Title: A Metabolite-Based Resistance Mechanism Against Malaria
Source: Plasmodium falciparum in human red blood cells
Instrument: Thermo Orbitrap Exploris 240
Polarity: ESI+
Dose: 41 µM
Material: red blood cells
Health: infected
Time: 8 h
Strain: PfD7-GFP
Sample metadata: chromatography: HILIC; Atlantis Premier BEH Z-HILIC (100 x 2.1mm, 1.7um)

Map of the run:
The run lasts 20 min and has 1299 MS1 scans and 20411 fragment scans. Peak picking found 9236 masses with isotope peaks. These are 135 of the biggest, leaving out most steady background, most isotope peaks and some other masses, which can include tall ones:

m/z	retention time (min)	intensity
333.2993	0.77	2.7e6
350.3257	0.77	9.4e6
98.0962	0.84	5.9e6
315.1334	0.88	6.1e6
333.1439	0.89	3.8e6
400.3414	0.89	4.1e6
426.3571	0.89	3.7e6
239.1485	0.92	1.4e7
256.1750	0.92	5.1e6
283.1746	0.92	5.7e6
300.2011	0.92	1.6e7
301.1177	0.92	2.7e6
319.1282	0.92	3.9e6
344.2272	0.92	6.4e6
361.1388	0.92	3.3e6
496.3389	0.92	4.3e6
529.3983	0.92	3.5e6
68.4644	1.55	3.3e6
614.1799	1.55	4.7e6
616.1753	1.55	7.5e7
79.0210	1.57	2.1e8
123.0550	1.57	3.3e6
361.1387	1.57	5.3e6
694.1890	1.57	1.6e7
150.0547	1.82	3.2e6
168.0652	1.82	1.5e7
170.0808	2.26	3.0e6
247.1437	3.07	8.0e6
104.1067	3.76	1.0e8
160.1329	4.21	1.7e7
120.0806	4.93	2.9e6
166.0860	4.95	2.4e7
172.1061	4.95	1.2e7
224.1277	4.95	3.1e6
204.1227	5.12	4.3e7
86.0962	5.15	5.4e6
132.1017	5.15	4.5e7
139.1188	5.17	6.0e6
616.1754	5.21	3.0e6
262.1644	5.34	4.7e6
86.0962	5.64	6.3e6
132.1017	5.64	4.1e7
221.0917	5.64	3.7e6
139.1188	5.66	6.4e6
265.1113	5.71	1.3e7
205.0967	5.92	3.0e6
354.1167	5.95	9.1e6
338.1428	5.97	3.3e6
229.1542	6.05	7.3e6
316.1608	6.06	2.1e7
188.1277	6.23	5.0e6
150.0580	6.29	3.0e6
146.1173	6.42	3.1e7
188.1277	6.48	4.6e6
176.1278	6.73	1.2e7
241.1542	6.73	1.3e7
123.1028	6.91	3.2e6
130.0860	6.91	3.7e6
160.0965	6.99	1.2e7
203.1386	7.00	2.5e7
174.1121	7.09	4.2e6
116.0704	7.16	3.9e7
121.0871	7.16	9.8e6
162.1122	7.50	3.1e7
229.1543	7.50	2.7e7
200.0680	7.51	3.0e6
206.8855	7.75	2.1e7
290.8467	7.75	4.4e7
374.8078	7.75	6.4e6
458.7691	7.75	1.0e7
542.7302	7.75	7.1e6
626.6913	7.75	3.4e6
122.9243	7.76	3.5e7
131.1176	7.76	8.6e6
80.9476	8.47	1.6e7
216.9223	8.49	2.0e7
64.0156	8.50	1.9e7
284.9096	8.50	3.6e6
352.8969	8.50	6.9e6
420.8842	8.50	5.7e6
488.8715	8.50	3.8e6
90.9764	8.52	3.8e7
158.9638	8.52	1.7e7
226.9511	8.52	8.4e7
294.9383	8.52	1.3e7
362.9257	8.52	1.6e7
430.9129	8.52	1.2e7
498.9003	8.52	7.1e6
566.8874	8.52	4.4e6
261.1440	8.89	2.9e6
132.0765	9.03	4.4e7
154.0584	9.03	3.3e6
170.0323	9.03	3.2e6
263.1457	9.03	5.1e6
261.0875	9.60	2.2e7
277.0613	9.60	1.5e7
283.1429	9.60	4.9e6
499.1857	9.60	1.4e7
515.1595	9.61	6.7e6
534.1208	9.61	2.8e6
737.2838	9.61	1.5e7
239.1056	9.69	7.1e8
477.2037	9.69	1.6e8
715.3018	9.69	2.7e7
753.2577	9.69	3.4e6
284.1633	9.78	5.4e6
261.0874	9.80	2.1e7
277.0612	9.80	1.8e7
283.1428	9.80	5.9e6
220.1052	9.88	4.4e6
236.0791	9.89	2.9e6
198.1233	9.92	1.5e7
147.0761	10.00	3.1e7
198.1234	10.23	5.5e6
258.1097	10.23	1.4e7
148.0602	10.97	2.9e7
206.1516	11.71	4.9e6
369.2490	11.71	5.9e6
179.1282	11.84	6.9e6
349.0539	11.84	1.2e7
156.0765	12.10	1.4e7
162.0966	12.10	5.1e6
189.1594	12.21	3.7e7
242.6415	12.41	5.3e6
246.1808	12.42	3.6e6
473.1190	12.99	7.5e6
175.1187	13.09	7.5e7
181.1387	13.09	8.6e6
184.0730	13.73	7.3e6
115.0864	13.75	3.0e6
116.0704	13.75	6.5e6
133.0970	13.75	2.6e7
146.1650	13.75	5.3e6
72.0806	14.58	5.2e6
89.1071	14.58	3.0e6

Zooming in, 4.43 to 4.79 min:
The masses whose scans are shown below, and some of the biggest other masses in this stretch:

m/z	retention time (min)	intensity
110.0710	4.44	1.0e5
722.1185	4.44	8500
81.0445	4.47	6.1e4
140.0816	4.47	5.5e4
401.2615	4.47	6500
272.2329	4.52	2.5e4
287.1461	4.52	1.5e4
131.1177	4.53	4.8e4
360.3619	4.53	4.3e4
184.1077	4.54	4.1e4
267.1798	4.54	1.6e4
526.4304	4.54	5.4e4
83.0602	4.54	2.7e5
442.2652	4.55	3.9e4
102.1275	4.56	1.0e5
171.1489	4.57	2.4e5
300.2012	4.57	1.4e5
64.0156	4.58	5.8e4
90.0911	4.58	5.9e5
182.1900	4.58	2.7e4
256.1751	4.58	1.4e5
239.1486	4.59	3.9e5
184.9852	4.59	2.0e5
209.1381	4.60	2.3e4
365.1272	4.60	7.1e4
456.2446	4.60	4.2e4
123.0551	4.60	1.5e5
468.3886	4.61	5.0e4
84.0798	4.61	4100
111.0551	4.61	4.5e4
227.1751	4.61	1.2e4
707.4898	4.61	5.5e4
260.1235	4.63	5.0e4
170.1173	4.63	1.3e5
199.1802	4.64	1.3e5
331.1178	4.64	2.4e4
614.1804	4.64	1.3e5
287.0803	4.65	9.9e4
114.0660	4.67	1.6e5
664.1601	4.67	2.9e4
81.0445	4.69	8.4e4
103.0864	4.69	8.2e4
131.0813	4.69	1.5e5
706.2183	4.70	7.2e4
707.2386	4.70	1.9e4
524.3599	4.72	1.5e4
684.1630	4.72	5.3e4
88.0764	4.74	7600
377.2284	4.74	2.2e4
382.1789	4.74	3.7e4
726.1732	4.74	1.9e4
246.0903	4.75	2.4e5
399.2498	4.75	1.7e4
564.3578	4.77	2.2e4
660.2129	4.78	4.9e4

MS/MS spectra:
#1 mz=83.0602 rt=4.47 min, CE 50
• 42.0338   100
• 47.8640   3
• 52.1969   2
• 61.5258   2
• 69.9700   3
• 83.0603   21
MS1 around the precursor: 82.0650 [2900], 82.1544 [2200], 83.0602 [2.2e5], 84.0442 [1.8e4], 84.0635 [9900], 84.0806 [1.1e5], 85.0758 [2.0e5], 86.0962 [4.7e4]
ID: Ion formula C4H7N2+; adduct and structure open. A better scan would help confirm this.
Assigned peaks:
42.0338: C2H4N+ loss of C2H3N
83.0603: C4H7N2+ precursor

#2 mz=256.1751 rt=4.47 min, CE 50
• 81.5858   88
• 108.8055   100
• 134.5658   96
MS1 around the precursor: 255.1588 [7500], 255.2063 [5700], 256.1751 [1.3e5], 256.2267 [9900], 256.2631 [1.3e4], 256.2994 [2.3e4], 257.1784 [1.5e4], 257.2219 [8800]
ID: Ion formula C10H26NO6+; adduct and structure open. Another ion of the same compound would help confirm this. Much of the strong signal is not assigned to this ion.

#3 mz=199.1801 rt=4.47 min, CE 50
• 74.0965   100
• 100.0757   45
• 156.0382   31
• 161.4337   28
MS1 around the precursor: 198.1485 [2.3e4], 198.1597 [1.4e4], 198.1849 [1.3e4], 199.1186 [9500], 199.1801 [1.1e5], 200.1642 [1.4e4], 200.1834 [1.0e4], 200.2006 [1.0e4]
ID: Likely formula C11H22N2O ([M+H]+, ion C11H23N2O+). Likely class: Organic carbonic acids and derivatives.
Assigned peaks:
74.0965: C4H12N+ loss of C7H11NO
100.0757: C5H10NO+ loss of C6H13N
Candidates for C11H22N2O [M+H]+, with the chance of each:
3-cyclohexyl-1,1-diethylurea, CCN(CC)C(=O)NC1CCCCC1: 0.37
none of these: 0.63

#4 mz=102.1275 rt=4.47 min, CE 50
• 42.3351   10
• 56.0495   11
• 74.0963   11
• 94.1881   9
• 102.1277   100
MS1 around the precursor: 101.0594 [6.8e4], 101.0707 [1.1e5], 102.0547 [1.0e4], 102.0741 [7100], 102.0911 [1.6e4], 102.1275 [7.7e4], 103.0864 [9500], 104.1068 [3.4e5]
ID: Ion formula C6H16N+; adduct and structure open. A better scan would help confirm this.

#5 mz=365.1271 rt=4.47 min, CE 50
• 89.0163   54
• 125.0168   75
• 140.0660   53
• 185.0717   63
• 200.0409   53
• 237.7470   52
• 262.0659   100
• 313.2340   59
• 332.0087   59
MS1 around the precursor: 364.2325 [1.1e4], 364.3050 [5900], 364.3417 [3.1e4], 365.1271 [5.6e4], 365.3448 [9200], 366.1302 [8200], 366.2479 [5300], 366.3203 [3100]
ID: Likely formula C16H20N4O4S ([M+H]+, ion C16H21N4O4S+). A better scan would help confirm this.
Assigned peaks:
89.0163: C2H5N2S+
125.0168: C5H5N2S+
185.0717: C11H9N2O+ loss of C5H12N2O3S
200.0409: C11H8N2S+•
262.0659: C14H14O3S+•
Candidates for C16H20N4O4S [M+H]+, with the chance of each:
Hydroxytorasemide, CC(C)NC(=O)NS(=O)(=O)c1cnccc1Nc1cccc(CO)c1: 0.22
4'-hydroxy torasemide, Cc1cc(Nc2ccncc2S(=O)(=O)NC(=O)NC(C)C)ccc1O: 0.15
none of these: 0.63

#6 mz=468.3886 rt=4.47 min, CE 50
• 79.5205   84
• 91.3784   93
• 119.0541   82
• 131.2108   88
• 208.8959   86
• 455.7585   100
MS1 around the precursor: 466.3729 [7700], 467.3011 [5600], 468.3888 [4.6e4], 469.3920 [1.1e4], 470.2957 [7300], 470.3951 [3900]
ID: Best ion formula, uncertain: C24H54NO7+. A better scan would help confirm this. Much of the strong signal is not assigned to this ion.

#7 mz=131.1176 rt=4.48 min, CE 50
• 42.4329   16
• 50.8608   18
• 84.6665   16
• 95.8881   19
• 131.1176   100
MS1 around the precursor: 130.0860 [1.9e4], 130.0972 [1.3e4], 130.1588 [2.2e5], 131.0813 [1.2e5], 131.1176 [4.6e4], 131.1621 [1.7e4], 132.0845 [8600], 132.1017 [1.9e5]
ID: Ion formula C6H15N2O+; adduct and structure open. A better scan would help confirm this. The spectrum may be mixed.

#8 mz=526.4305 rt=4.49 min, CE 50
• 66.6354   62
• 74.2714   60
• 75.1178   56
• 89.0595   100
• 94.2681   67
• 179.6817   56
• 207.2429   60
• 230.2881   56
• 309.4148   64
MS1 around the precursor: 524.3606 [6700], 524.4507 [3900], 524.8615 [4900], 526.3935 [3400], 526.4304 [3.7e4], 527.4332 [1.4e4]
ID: Best ion formula, uncertain: C27H60NO8+. A better scan would help confirm this. Much of the strong signal is not assigned to this ion.

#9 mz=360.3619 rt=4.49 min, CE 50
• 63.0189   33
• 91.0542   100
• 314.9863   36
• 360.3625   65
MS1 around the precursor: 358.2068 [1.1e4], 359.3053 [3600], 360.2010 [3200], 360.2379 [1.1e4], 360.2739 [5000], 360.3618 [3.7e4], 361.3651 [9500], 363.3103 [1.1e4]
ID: Ion formula C25H46N+; adduct and structure open.
Assigned peaks:
91.0542: C7H7+
360.3625: C25H46N+ precursor

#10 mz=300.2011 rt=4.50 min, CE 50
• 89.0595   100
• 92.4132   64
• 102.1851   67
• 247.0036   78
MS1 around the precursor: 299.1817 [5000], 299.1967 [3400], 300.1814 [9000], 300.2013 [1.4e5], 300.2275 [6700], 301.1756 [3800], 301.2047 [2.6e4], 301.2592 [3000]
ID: Best ion formula, uncertain: C12H30NO7+. A better scan would help confirm this. Much of the strong signal is not assigned to this ion.

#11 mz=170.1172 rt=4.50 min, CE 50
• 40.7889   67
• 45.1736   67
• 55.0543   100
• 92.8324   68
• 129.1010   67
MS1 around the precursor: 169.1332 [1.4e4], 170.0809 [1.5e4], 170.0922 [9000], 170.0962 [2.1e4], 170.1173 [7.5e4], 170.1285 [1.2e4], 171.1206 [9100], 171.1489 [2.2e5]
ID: Ion formula C9H16NO2+; adduct and structure open. A better scan would help confirm this. Much of the strong signal is not assigned to this ion.

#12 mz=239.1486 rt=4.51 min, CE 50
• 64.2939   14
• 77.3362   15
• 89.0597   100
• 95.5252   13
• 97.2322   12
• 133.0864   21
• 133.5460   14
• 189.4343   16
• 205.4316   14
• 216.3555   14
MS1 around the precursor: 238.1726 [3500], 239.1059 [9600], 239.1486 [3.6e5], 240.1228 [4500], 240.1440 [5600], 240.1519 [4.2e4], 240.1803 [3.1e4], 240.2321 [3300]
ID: Ion formula C10H23O6+; adduct and structure open. A better scan would help confirm this.
Assigned peaks:
89.0597: C4H9O2+ loss of C6H14O4
133.0864: C6H13O3+ loss of C4H10O3
Candidates for C10H22O6 [M+H]+, with the chance of each:
pentaethylene glycol, OCCOCCOCCOCCOCCO: 0.43
none of these: 0.57

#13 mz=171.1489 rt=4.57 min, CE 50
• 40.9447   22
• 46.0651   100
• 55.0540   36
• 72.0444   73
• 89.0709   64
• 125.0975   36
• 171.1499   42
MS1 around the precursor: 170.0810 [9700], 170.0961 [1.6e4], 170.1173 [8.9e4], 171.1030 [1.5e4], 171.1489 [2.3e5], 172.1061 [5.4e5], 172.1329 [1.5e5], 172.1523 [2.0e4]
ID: Likely formula C9H18N2O ([M+H]+, ion C9H19N2O+). Likely class: Organic carbonic acids and derivatives.
Assigned peaks:
46.0651: C2H8N+ loss of C7H11NO
55.0540: C4H7+ loss of C5H12N2O
72.0444: C3H6NO+ loss of C6H13N
89.0709: C3H9N2O+ loss of C6H10
171.1499: C9H19N2O+ precursor
Candidates for C9H18N2O [M+H]+, with the chance of each:
3-Cyclohexyl-1,1-dimethylurea, CN(C)C(=O)NC1CCCCC1: 0.34
none of these: 0.66

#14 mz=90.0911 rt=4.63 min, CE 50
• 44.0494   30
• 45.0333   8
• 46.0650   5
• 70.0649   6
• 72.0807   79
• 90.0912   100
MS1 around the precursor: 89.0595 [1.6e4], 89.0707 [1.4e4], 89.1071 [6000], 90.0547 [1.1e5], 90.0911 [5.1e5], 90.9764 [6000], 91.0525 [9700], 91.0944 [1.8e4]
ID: Likely formula C4H11NO ([M+H]+, ion C4H12NO+).
Assigned peaks:
44.0494: C2H6N+ loss of C2H6O
45.0333: C2H5O+ loss of C2H7N
46.0650: C2H8N+ loss of C2H4O
72.0807: C4H10N+ loss of H2O
90.0912: C4H12NO+ precursor
Candidates for C4H11NO [M+H]+, with the chance of each:
Dimethylethanolamine, CN(C)CCO: 0.40
4-Amino-1-butanol, NCCCCO: 0.09
3-aminobutan-2-ol, CC(N)C(C)O: 0.04
none of these: 0.47

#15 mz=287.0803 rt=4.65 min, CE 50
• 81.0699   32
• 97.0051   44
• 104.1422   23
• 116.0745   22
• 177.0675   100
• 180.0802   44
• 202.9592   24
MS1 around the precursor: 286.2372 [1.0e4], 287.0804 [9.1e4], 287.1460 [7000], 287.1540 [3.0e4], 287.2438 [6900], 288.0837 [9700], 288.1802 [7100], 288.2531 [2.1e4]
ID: Likely formula C9H20O6P2 ([M+H]+, ion C9H21O6P2+).
Assigned peaks:
81.0699: C6H9+
97.0051: CH6O3P+ loss of C8H15O3P
177.0675: C7H14O3P+ loss of C2H7O3P
Candidates for C9H20O6P2 [M+H]+, with the chance of each:
CCC1(COP(C)(=O)OC)COP(C)(=O)OC1: 0.39
none of these: 0.61

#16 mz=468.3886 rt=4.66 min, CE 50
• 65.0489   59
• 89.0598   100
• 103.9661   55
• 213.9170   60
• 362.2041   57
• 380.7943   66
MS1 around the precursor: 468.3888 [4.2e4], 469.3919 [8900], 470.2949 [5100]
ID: Best ion formula, uncertain: C24H54NO7+. A better scan would help confirm this. Much of the strong signal is not assigned to this ion.

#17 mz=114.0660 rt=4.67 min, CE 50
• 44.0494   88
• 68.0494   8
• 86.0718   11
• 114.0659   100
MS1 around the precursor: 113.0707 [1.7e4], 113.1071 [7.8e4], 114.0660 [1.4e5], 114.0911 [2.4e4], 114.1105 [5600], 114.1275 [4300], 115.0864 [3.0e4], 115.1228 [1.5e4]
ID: Likely Creatinine, CN1CC(=O)NC1=N (C4H7N3O, [M+H]+). Likely class: Carboxylic acids and derivatives.
Assigned peaks:
44.0494: C2H6N+ loss of C2H2N2O
86.0718: C3H8N3+ loss of CO
114.0659: C4H8N3O+ precursor
Candidates for C4H7N3O [M+H]+, with the chance of each:
Creatinine, CN1CC(=O)NC1=N: 0.84
none of these: 0.16

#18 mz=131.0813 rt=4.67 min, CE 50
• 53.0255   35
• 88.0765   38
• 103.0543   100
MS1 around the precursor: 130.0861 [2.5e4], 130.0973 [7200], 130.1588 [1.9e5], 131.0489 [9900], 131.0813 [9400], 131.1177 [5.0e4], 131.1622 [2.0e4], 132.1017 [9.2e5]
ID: Ion formula C5H11N2O2+; adduct and structure open. A better scan would help confirm this. The spectrum may be mixed.

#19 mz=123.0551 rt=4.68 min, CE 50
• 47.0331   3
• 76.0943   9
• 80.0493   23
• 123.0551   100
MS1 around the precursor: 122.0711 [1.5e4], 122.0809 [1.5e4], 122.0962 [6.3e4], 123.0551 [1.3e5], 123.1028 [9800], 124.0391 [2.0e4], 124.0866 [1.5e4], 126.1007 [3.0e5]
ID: Likely formula C6H6N2O ([M+H]+, ion C6H7N2O+).
Assigned peaks:
80.0493: C5H6N+ loss of HNCO
123.0551: C6H7N2O+ precursor
Candidates for C6H6N2O [M+H]+, with the chance of each:
Nicotinamide, NC(=O)c1cccnc1: 0.43
Isonicotinamide, NC(=O)c1ccncc1: 0.11
4H-pyrrolo[1,2-e][1,2,5]oxadiazine, C1=NOc2cccn2C1: 0.06
none of these: 0.40

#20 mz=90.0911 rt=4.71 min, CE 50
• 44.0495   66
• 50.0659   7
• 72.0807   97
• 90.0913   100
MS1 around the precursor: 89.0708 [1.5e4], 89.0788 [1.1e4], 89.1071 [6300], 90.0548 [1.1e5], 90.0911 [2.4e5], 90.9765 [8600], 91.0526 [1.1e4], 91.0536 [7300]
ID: Likely formula C4H11NO ([M+H]+, ion C4H12NO+).
Assigned peaks:
44.0495: C2H6N+ loss of C2H6O
72.0807: C4H10N+ loss of H2O
90.0913: C4H12NO+ precursor
Candidates for C4H11NO [M+H]+, with the chance of each:
Dimethylethanolamine, CN(C)CCO: 0.41
2-(ethylamino)ethanol, CCNCCO: 0.07
none of these: 0.52

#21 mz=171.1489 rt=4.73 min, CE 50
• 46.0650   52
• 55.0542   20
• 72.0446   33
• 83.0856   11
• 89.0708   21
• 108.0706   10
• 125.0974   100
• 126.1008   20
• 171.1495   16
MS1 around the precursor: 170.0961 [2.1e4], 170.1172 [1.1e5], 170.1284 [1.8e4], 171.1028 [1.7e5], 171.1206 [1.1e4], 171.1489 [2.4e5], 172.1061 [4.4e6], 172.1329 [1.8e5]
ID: Likely formula C9H18N2O ([M+H]+, ion C9H19N2O+). Likely class: Organic carbonic acids and derivatives.
Assigned peaks:
46.0650: C2H8N+ loss of C7H11NO
55.0542: C4H7+ loss of C5H12N2O
72.0446: C3H6NO+ loss of C6H13N
83.0856: C6H11+ loss of C3H8N2O
89.0708: C3H9N2O+ loss of C6H10
171.1495: C9H19N2O+ precursor
Candidates for C9H18N2O [M+H]+, with the chance of each:
3-Cyclohexyl-1,1-dimethylurea, CN(C)C(=O)NC1CCCCC1: 0.34
none of these: 0.66

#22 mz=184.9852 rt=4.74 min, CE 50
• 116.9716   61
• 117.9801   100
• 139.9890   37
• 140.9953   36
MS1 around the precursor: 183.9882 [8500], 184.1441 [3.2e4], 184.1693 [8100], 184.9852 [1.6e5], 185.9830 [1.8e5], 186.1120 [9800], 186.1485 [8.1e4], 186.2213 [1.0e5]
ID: Likely inorganic or metal-containing ion. A better scan would help confirm this.

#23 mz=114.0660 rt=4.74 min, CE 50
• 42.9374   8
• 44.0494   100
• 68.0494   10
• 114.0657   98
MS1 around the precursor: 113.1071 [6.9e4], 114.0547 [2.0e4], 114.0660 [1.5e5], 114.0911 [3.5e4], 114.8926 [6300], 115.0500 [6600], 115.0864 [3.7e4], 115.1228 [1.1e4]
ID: Likely formula C4H7N3O ([M+H]+, ion C4H8N3O+).
Assigned peaks:
44.0494: C2H6N+ loss of C2H2N2O
114.0657: C4H8N3O+ precursor
Candidates for C4H7N3O [M+H]+, with the chance of each:
Creatinine, CN1CC(=O)NC1=N: 0.37
none of these: 0.63

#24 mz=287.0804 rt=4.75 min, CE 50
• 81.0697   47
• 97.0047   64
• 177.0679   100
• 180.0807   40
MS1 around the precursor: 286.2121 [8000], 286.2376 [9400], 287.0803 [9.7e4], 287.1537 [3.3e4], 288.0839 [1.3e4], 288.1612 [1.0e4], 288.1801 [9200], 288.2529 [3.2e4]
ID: Likely formula C9H20O6P2 ([M+H]+, ion C9H21O6P2+).
Assigned peaks:
81.0697: C6H9+
97.0047: CH6O3P+ loss of C8H15O3P
177.0679: C7H14O3P+ loss of C2H7O3P
Candidates for C9H20O6P2 [M+H]+, with the chance of each:
CCC1(COP(C)(=O)OC)COP(C)(=O)OC1: 0.40
none of these: 0.60

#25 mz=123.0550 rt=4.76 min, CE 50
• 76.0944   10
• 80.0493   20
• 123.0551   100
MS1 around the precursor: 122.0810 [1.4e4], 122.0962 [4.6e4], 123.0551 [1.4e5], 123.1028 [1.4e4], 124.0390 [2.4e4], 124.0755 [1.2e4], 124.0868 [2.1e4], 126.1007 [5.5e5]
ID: Likely formula C6H6N2O ([M+H]+, ion C6H7N2O+). A better scan would help confirm this.
Assigned peaks:
80.0493: C5H6N+ loss of HNCO
123.0551: C6H7N2O+ precursor
Candidates for C6H6N2O [M+H]+, with the chance of each:
Nicotinamide, NC(=O)c1cccnc1: 0.44
Isonicotinamide, NC(=O)c1ccncc1: 0.10
none of these: 0.46

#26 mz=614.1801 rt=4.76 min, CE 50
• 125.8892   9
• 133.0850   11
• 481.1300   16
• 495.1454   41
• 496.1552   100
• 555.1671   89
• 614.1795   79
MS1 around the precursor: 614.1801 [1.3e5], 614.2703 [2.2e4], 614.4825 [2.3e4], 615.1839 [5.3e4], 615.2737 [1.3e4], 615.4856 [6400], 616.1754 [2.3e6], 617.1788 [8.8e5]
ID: Ranked ion formulas (unconfirmed): C37H28NO8+ 0.29.

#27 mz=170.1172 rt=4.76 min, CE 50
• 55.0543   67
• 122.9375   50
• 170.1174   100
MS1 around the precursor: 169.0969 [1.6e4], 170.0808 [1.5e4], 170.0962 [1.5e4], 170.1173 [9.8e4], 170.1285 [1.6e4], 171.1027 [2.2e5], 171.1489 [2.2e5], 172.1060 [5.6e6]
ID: Ion formula C9H16NO2+; adduct and structure open. A better scan would help confirm this.
Assigned peaks:
55.0543: C4H7+ loss of C5H9NO2
170.1174: C9H16NO2+ precursor

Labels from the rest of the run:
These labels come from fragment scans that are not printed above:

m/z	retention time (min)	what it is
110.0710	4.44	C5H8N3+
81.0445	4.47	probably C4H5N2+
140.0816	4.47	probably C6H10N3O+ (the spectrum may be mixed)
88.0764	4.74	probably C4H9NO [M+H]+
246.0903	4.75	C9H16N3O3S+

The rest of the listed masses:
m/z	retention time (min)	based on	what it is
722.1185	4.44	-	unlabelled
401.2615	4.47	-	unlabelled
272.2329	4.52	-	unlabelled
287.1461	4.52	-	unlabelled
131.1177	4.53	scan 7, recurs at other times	probably C6H15N2O+ (the spectrum may be mixed) (perhaps background, or a peak's tail)
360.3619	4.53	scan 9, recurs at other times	C25H46N+ (perhaps background, or a peak's tail)
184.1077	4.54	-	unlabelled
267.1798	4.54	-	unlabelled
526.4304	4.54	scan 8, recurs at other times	tentatively C27H60NO8+ (the spectrum may be mixed) (perhaps background, or a peak's tail)
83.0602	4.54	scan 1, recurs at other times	probably C4H7N2+ (perhaps background, or a peak's tail)
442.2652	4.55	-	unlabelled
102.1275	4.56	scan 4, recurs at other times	probably C6H16N+ (perhaps background, or a peak's tail)
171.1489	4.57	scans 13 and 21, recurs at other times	probably C9H18N2O [M+H]+ (perhaps background, or a peak's tail)
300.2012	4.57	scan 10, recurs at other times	tentatively C12H30NO7+ (the spectrum may be mixed) (perhaps background, or a peak's tail)
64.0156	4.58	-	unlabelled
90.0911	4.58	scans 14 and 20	probably C4H11NO [M+H]+
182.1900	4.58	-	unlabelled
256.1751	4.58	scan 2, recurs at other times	probably C10H26NO6+ (the spectrum may be mixed) (perhaps background, or a peak's tail)
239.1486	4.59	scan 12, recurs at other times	probably C10H23O6+ (perhaps background, or a peak's tail)
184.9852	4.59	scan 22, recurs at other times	probably an inorganic or metal-containing ion (perhaps background, or a peak's tail)
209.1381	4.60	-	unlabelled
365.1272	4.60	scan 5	probably C16H20N4O4S [M+H]+
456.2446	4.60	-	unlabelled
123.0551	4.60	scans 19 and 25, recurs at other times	probably C6H6N2O [M+H]+ (perhaps background, or a peak's tail)
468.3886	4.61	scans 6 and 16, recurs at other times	tentatively C24H54NO7+ (the spectrum may be mixed) (perhaps background, or a peak's tail)
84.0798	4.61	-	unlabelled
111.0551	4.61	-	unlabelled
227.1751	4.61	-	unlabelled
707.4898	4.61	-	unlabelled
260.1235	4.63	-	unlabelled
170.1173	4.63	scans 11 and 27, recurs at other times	probably C9H16NO2+ (the spectrum may be mixed) (perhaps background, or a peak's tail)
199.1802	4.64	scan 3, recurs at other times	probably C11H22N2O [M+H]+ (perhaps background, or a peak's tail)
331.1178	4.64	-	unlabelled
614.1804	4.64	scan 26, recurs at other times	unlabelled (perhaps background, or a peak's tail)
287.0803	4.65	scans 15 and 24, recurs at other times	probably C9H20O6P2 [M+H]+ (perhaps background, or a peak's tail)
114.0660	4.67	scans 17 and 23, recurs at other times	likely Creatinine, C4H7N3O [M+H]+ (perhaps background, or a peak's tail)
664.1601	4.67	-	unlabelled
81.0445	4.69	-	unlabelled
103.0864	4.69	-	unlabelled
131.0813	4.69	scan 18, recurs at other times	probably C5H11N2O2+ (the spectrum may be mixed) (perhaps background, or a peak's tail)
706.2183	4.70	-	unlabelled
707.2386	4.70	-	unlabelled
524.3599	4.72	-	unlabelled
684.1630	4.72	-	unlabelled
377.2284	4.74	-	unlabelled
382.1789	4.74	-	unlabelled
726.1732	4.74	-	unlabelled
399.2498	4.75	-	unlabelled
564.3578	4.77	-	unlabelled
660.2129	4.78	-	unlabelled